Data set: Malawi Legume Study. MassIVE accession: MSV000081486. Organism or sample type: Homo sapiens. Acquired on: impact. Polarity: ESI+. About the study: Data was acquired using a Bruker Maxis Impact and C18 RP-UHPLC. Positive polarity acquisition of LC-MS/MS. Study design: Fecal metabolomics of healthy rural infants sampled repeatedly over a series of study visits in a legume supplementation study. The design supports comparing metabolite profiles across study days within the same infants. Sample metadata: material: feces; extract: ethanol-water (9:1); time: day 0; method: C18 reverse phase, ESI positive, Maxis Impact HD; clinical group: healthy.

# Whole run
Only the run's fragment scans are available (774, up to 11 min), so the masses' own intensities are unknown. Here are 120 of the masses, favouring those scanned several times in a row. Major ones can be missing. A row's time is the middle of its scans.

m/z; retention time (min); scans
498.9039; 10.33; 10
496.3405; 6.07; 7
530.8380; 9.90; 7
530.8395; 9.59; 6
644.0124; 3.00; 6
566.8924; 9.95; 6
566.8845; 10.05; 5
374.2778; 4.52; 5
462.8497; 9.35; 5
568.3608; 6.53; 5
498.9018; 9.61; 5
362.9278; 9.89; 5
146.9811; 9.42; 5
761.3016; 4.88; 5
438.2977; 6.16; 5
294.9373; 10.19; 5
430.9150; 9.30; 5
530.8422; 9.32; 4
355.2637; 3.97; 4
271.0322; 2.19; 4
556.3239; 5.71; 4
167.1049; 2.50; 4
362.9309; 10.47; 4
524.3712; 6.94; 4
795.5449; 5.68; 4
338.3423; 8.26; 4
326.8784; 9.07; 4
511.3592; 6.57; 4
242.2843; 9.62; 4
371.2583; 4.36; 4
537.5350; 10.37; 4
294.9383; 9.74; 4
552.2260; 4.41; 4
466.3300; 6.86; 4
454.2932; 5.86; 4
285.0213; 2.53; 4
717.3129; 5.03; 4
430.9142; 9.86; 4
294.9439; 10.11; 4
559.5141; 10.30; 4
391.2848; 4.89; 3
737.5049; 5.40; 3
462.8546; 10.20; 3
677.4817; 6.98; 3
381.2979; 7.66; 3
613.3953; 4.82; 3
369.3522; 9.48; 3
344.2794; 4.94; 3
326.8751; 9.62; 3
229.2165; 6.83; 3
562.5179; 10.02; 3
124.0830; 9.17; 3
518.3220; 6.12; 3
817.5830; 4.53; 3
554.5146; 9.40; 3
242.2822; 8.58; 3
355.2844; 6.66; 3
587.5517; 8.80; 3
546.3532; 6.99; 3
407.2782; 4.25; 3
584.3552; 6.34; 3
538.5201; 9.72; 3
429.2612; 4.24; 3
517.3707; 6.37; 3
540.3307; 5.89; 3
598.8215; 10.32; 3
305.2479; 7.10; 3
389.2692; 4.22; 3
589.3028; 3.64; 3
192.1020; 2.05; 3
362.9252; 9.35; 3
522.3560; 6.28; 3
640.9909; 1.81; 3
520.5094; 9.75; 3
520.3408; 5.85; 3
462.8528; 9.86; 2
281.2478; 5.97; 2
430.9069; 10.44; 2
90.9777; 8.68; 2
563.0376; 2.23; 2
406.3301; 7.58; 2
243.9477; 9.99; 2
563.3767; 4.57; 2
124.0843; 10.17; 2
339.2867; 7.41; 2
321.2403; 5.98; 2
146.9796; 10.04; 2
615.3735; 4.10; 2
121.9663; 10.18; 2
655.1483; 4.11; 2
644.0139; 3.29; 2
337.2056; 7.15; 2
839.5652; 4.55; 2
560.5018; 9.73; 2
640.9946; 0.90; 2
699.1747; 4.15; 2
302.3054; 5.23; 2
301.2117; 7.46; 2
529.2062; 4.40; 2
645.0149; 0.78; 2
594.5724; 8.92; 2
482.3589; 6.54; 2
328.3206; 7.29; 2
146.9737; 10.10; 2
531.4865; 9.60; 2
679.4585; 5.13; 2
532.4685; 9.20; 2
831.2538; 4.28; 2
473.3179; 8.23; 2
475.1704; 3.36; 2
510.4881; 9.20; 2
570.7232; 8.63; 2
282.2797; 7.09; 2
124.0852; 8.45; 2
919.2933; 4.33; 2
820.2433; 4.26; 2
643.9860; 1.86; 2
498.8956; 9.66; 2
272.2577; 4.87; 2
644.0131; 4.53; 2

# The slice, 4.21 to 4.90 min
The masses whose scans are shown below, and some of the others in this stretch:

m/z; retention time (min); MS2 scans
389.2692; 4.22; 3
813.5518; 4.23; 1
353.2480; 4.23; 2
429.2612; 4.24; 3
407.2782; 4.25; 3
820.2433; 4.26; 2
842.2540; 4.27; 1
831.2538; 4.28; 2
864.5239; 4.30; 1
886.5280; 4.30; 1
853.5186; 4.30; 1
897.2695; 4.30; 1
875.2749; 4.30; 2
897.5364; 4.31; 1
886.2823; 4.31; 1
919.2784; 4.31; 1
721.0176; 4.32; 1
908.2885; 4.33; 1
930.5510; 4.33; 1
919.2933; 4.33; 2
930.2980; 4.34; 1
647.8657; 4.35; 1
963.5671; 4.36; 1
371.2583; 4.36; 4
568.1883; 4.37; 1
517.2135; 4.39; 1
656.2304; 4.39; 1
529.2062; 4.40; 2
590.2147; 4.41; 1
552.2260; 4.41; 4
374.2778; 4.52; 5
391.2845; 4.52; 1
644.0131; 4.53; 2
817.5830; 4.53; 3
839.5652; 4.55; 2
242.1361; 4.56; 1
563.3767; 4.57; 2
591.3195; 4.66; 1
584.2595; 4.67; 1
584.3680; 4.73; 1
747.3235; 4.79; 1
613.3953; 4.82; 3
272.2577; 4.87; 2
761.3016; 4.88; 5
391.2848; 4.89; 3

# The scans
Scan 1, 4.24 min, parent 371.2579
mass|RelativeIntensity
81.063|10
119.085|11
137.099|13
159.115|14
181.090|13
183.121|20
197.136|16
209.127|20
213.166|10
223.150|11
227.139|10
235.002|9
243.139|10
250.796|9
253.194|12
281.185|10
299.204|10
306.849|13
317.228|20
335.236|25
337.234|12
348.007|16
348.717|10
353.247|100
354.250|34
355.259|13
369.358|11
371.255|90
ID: Mass differences fit H2O to 353.247, 2 H2O to 335.236, 3 H2O to 317.228.

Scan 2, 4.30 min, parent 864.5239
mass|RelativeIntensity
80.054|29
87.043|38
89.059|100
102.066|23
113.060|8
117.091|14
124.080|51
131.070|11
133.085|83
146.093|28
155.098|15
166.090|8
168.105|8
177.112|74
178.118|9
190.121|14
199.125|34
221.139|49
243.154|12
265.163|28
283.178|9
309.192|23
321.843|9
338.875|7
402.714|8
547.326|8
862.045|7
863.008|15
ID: By mass alone: 89.059 C4H9O2+, 87.043 C4H7O2+. Often a marker: 89.059 (polyethylene glycol unit); isomers are possible.

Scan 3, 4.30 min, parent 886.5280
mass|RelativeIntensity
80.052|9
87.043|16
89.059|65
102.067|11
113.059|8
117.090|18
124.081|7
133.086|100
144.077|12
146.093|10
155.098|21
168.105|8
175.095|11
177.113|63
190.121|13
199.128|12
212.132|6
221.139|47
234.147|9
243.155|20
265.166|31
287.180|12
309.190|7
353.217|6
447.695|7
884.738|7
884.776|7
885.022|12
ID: By mass alone: 89.059 C4H9O2+, 87.043 C4H7O2+. Often a marker: 89.059 (polyethylene glycol unit); isomers are possible.

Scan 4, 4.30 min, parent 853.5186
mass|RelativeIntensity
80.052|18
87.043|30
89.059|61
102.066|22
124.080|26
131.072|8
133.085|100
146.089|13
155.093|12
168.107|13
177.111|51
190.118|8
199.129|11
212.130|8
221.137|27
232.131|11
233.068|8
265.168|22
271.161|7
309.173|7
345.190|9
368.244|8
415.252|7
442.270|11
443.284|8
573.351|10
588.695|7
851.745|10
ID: By mass alone: 89.059 C4H9O2+, 87.043 C4H7O2+. Often a marker: 89.059 (polyethylene glycol unit); isomers are possible.

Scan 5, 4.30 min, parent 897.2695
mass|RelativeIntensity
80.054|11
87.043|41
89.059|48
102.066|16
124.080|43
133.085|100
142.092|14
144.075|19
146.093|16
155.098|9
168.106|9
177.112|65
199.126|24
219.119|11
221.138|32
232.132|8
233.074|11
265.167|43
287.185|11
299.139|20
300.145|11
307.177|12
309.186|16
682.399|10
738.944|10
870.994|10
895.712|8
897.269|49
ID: By mass alone: 102.066 C3H8N3O+, 89.059 C4H9O2+. Often a marker: 89.059 (polyethylene glycol unit); isomers are possible.

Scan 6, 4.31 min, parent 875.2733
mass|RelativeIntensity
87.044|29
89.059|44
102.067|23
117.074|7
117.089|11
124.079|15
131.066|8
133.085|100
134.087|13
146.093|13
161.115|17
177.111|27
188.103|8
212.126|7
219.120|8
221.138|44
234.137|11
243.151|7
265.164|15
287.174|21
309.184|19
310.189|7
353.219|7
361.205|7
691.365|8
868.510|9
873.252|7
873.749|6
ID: By mass alone: 89.059 C4H9O2+, 87.044 C4H7O2+. Often a marker: 89.059 (polyethylene glycol unit); isomers are possible.

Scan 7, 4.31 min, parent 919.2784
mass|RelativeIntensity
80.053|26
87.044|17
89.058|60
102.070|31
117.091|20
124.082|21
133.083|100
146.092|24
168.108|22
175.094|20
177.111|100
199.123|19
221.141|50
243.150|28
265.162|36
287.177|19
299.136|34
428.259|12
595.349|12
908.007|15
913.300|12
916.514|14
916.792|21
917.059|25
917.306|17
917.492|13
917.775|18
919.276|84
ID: By mass alone: 146.092 C5H12N3O2+, 87.044 C4H7O2+.

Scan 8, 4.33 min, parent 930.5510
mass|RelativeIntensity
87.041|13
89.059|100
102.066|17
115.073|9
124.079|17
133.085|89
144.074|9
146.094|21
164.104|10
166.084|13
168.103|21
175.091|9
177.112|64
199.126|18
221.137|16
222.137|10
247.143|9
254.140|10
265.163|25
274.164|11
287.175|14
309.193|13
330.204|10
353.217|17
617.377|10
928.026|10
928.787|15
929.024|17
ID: Ion formula probably C47H80NO17+. This ion alone may not settle the call. (p = 0.56).
Annotated peaks:
89.059 C4H9O2+
133.085 C6H13O3+
168.103 C9H14NO2+
177.112 C8H17O4+
254.140 C13H20NO4+
265.163 C12H25O6+
274.164 C13H24NO5+
309.193 C14H29O7+
353.217 C16H33O8+
617.377 C28H57O14+

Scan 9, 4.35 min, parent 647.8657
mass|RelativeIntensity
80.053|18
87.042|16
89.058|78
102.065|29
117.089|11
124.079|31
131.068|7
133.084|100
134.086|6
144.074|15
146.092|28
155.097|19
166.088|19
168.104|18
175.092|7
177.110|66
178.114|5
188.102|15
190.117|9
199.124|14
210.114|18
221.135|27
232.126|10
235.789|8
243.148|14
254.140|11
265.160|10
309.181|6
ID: By mass alone: 146.092 C5H12N3O2+, 102.065 C3H8N3O+.

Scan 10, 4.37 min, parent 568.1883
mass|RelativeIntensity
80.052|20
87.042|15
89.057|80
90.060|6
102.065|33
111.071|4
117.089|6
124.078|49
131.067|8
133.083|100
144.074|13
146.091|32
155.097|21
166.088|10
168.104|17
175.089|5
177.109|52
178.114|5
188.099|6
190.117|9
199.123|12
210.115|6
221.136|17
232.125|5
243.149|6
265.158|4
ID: By mass alone: 166.088 C9H12NO2+, 146.091 C5H12N3O2+, 102.065 C3H8N3O+.

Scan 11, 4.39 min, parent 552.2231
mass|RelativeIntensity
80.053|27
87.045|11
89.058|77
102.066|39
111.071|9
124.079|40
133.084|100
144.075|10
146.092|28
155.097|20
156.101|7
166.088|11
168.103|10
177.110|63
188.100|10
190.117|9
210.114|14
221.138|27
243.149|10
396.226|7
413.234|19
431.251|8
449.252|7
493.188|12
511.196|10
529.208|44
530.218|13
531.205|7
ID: By mass alone: 146.092 C5H12N3O2+, 87.045 C4H7O2+.

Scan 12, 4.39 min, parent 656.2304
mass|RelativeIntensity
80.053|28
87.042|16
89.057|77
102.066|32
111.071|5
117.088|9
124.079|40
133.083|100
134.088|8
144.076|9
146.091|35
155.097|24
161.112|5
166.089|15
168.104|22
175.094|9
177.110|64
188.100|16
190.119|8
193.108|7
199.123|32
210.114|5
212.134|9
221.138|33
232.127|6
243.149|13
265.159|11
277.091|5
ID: By mass alone: 146.091 C5H12N3O2+, 144.076 C5H10N3O2+.

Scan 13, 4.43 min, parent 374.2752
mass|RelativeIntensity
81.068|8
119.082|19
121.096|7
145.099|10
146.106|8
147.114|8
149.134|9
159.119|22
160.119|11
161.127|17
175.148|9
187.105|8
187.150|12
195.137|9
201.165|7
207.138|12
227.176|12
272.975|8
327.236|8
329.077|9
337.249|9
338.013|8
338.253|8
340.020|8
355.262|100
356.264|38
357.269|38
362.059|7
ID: By mass alone: 149.134 C11H17+, 121.096 C4H13N2O2+.

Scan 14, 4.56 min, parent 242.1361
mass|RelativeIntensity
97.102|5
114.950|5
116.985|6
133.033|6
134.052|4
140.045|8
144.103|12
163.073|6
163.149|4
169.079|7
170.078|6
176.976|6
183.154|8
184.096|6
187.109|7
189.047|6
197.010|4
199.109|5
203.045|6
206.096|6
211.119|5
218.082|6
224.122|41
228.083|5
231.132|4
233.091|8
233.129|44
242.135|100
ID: By mass alone: 144.103 C7H14NO2+, 97.102 C7H13+.

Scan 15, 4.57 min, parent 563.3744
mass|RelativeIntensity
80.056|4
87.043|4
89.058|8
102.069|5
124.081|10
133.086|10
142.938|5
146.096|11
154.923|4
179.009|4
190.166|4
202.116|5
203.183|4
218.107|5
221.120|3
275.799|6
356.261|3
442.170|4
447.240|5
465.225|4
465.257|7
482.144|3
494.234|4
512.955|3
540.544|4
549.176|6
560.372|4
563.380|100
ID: The ion is C27H56NaO10+. This ion alone may not settle the call.

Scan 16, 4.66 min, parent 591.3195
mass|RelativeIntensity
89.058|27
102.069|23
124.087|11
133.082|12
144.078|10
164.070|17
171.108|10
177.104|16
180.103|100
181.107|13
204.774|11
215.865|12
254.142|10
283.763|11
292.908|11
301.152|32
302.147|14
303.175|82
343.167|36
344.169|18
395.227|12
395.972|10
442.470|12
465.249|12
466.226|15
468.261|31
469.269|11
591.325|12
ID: Ion formula probably C33H43N4O6+. (p = 0.57).
Annotated peaks:
124.087 C6H10N3+
144.078 C5H10N3O2+
164.070 C9H10NO2+
180.103 C10H14NO2+
303.175 C22H23O+
395.227 C19H31N4O5+
465.249 C26H33N4O4+
469.269 C27H37N2O5+
591.325 precursor

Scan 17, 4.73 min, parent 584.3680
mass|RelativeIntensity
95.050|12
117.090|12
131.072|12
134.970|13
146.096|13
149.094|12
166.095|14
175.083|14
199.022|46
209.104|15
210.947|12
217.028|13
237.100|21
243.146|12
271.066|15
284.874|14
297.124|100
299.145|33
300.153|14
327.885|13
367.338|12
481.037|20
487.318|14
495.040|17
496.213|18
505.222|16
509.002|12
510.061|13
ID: By mass alone: 95.050 C6H7O+.

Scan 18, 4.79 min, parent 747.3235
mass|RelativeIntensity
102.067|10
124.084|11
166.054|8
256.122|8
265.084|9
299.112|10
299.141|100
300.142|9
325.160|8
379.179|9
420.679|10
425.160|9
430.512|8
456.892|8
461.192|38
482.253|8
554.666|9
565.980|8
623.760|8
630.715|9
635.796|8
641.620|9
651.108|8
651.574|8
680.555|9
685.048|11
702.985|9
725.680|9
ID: Ion formula probably C39H47N4O11+. A better scan would help confirm this. (p = 0.72).
Annotated peaks:
299.112 C14H19O7+
461.192 C23H29N2O8+
Structure candidates for C39H46N4O11 [M+H]+, most likely first:
0.25 C=CC1=C(C)C(=Cc2[nH]c(Cc3[nH]c(C=C4NC(=O)C(C)=C4C=C)c(C)c3CCC(=O)OCC3OC(O)C(O)C(O)C3O)c(CCC(=O)O)c2C)NC1=O
0.13 C=CC1=C(C)C(=Cc2[nH]c(Cc3[nH]c(C=C4NC(=O)C(C)=C4C=C)c(C)c3CCC(=O)O)c(CCC(=O)OC3OC(CO)C(O)C(O)C3O)c2C)NC1=O
0.62 something else

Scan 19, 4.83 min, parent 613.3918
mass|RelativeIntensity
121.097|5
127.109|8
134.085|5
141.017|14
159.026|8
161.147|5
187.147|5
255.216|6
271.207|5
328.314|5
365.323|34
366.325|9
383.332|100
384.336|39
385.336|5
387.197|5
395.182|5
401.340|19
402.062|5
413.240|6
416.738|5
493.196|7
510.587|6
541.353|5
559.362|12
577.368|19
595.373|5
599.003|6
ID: Ion formula probably C33H57O10+. A better scan would help confirm this. (p = 0.90).
Annotated peaks:
141.017 C6H5O4+
187.147 C14H19+
271.207 C19H27O+
383.332 C27H43O+
401.340 C27H45O2+
413.240 C18H37O10+
541.353 C33H49O6+
559.362 C33H51O7+
Structure candidates for C33H56O10 [M+H]+, most likely first:
0.12 cholestane-3,7,12,25-tetrol-3-glucuronide, CC(CCCC(C)(C)O)C1CCC2C3C(O)CC4CC(OC5OC(C(=O)O)C(O)C(O)C5O)CCC4(C)C3CC(O)C12C
0.88 something else

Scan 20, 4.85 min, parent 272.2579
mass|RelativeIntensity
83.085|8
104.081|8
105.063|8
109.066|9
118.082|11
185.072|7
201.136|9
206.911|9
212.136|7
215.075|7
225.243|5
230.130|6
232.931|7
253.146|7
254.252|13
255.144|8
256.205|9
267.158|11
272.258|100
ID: Ion formula probably C16H34NO2+.

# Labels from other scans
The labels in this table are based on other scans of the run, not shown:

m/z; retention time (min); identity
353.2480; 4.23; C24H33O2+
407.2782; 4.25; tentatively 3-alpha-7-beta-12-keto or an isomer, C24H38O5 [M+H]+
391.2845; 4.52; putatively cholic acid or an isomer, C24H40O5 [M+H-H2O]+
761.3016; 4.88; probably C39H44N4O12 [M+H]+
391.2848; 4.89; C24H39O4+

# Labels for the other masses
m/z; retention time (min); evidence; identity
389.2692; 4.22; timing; probably [M+H-H2O]+ of the molecule that gives 407.2782 (tentatively 3-alpha-7-beta-12-keto or an isomer)
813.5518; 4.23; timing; probably [2M+H]+ of the molecule that gives 407.2782 (tentatively 3-alpha-7-beta-12-keto or an isomer)
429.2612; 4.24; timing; probably [M+Na]+ of the molecule that gives 407.2782 (tentatively 3-alpha-7-beta-12-keto or an isomer)
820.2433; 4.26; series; likely a PEG-type polymer or detergent, one of a series 44.026 Da apart in neutral mass
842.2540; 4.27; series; likely a PEG-type polymer or detergent, one of a series 44.026 Da apart in neutral mass
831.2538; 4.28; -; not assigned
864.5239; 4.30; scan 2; not assigned
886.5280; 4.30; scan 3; not assigned
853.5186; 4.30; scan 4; not assigned
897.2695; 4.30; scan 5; not assigned
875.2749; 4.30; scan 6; not assigned
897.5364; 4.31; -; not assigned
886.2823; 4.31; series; likely a PEG-type polymer or detergent, one of a series 44.026 Da apart in neutral mass
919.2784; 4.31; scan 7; not assigned
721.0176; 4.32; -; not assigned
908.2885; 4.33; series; likely a PEG-type polymer or detergent, one of a series 44.026 Da apart in neutral mass
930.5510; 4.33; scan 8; tentatively C47H80NO17+
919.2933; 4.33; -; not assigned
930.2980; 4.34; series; likely a PEG-type polymer or detergent, one of a series 44.026 Da apart in neutral mass
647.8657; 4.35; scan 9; not assigned
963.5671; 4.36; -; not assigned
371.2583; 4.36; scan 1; not assigned
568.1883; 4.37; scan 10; not assigned
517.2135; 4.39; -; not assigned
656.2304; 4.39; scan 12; not assigned
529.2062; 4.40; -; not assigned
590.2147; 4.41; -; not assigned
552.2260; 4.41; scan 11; not assigned
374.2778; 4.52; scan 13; not assigned
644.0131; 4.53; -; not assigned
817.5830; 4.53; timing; probably [2M+H]+ of the molecule that gives 391.2845 (putatively cholic acid or an isomer)
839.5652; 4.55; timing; probably [2M+Na]+ of the molecule that gives 391.2845 (putatively cholic acid or an isomer)
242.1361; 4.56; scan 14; not assigned
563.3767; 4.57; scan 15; probably C27H56NaO10+
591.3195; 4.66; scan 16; tentatively C33H43N4O6+
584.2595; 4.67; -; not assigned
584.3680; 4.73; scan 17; not assigned
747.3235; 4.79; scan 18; tentatively C39H47N4O11+
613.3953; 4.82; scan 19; tentatively C33H57O10+
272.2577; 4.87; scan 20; tentatively C16H34NO2+

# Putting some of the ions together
- At 4.25 min, 4 masses probably come from one molecule, tentatively 3-alpha-7-beta-12-keto or an isomer (C24H38O5): 407.2782 [M+H]+, 429.2612 [M+Na]+, 389.2692 [M+H-H2O]+ and 813.5518 [2M+H]+.
- At 4.52 min, 3 masses probably come from one molecule, putatively cholic acid or an isomer (C24H40O5): 391.2845 [M+H-H2O]+, 817.5830 [2M+H]+ and 839.5652 [2M+Na]+.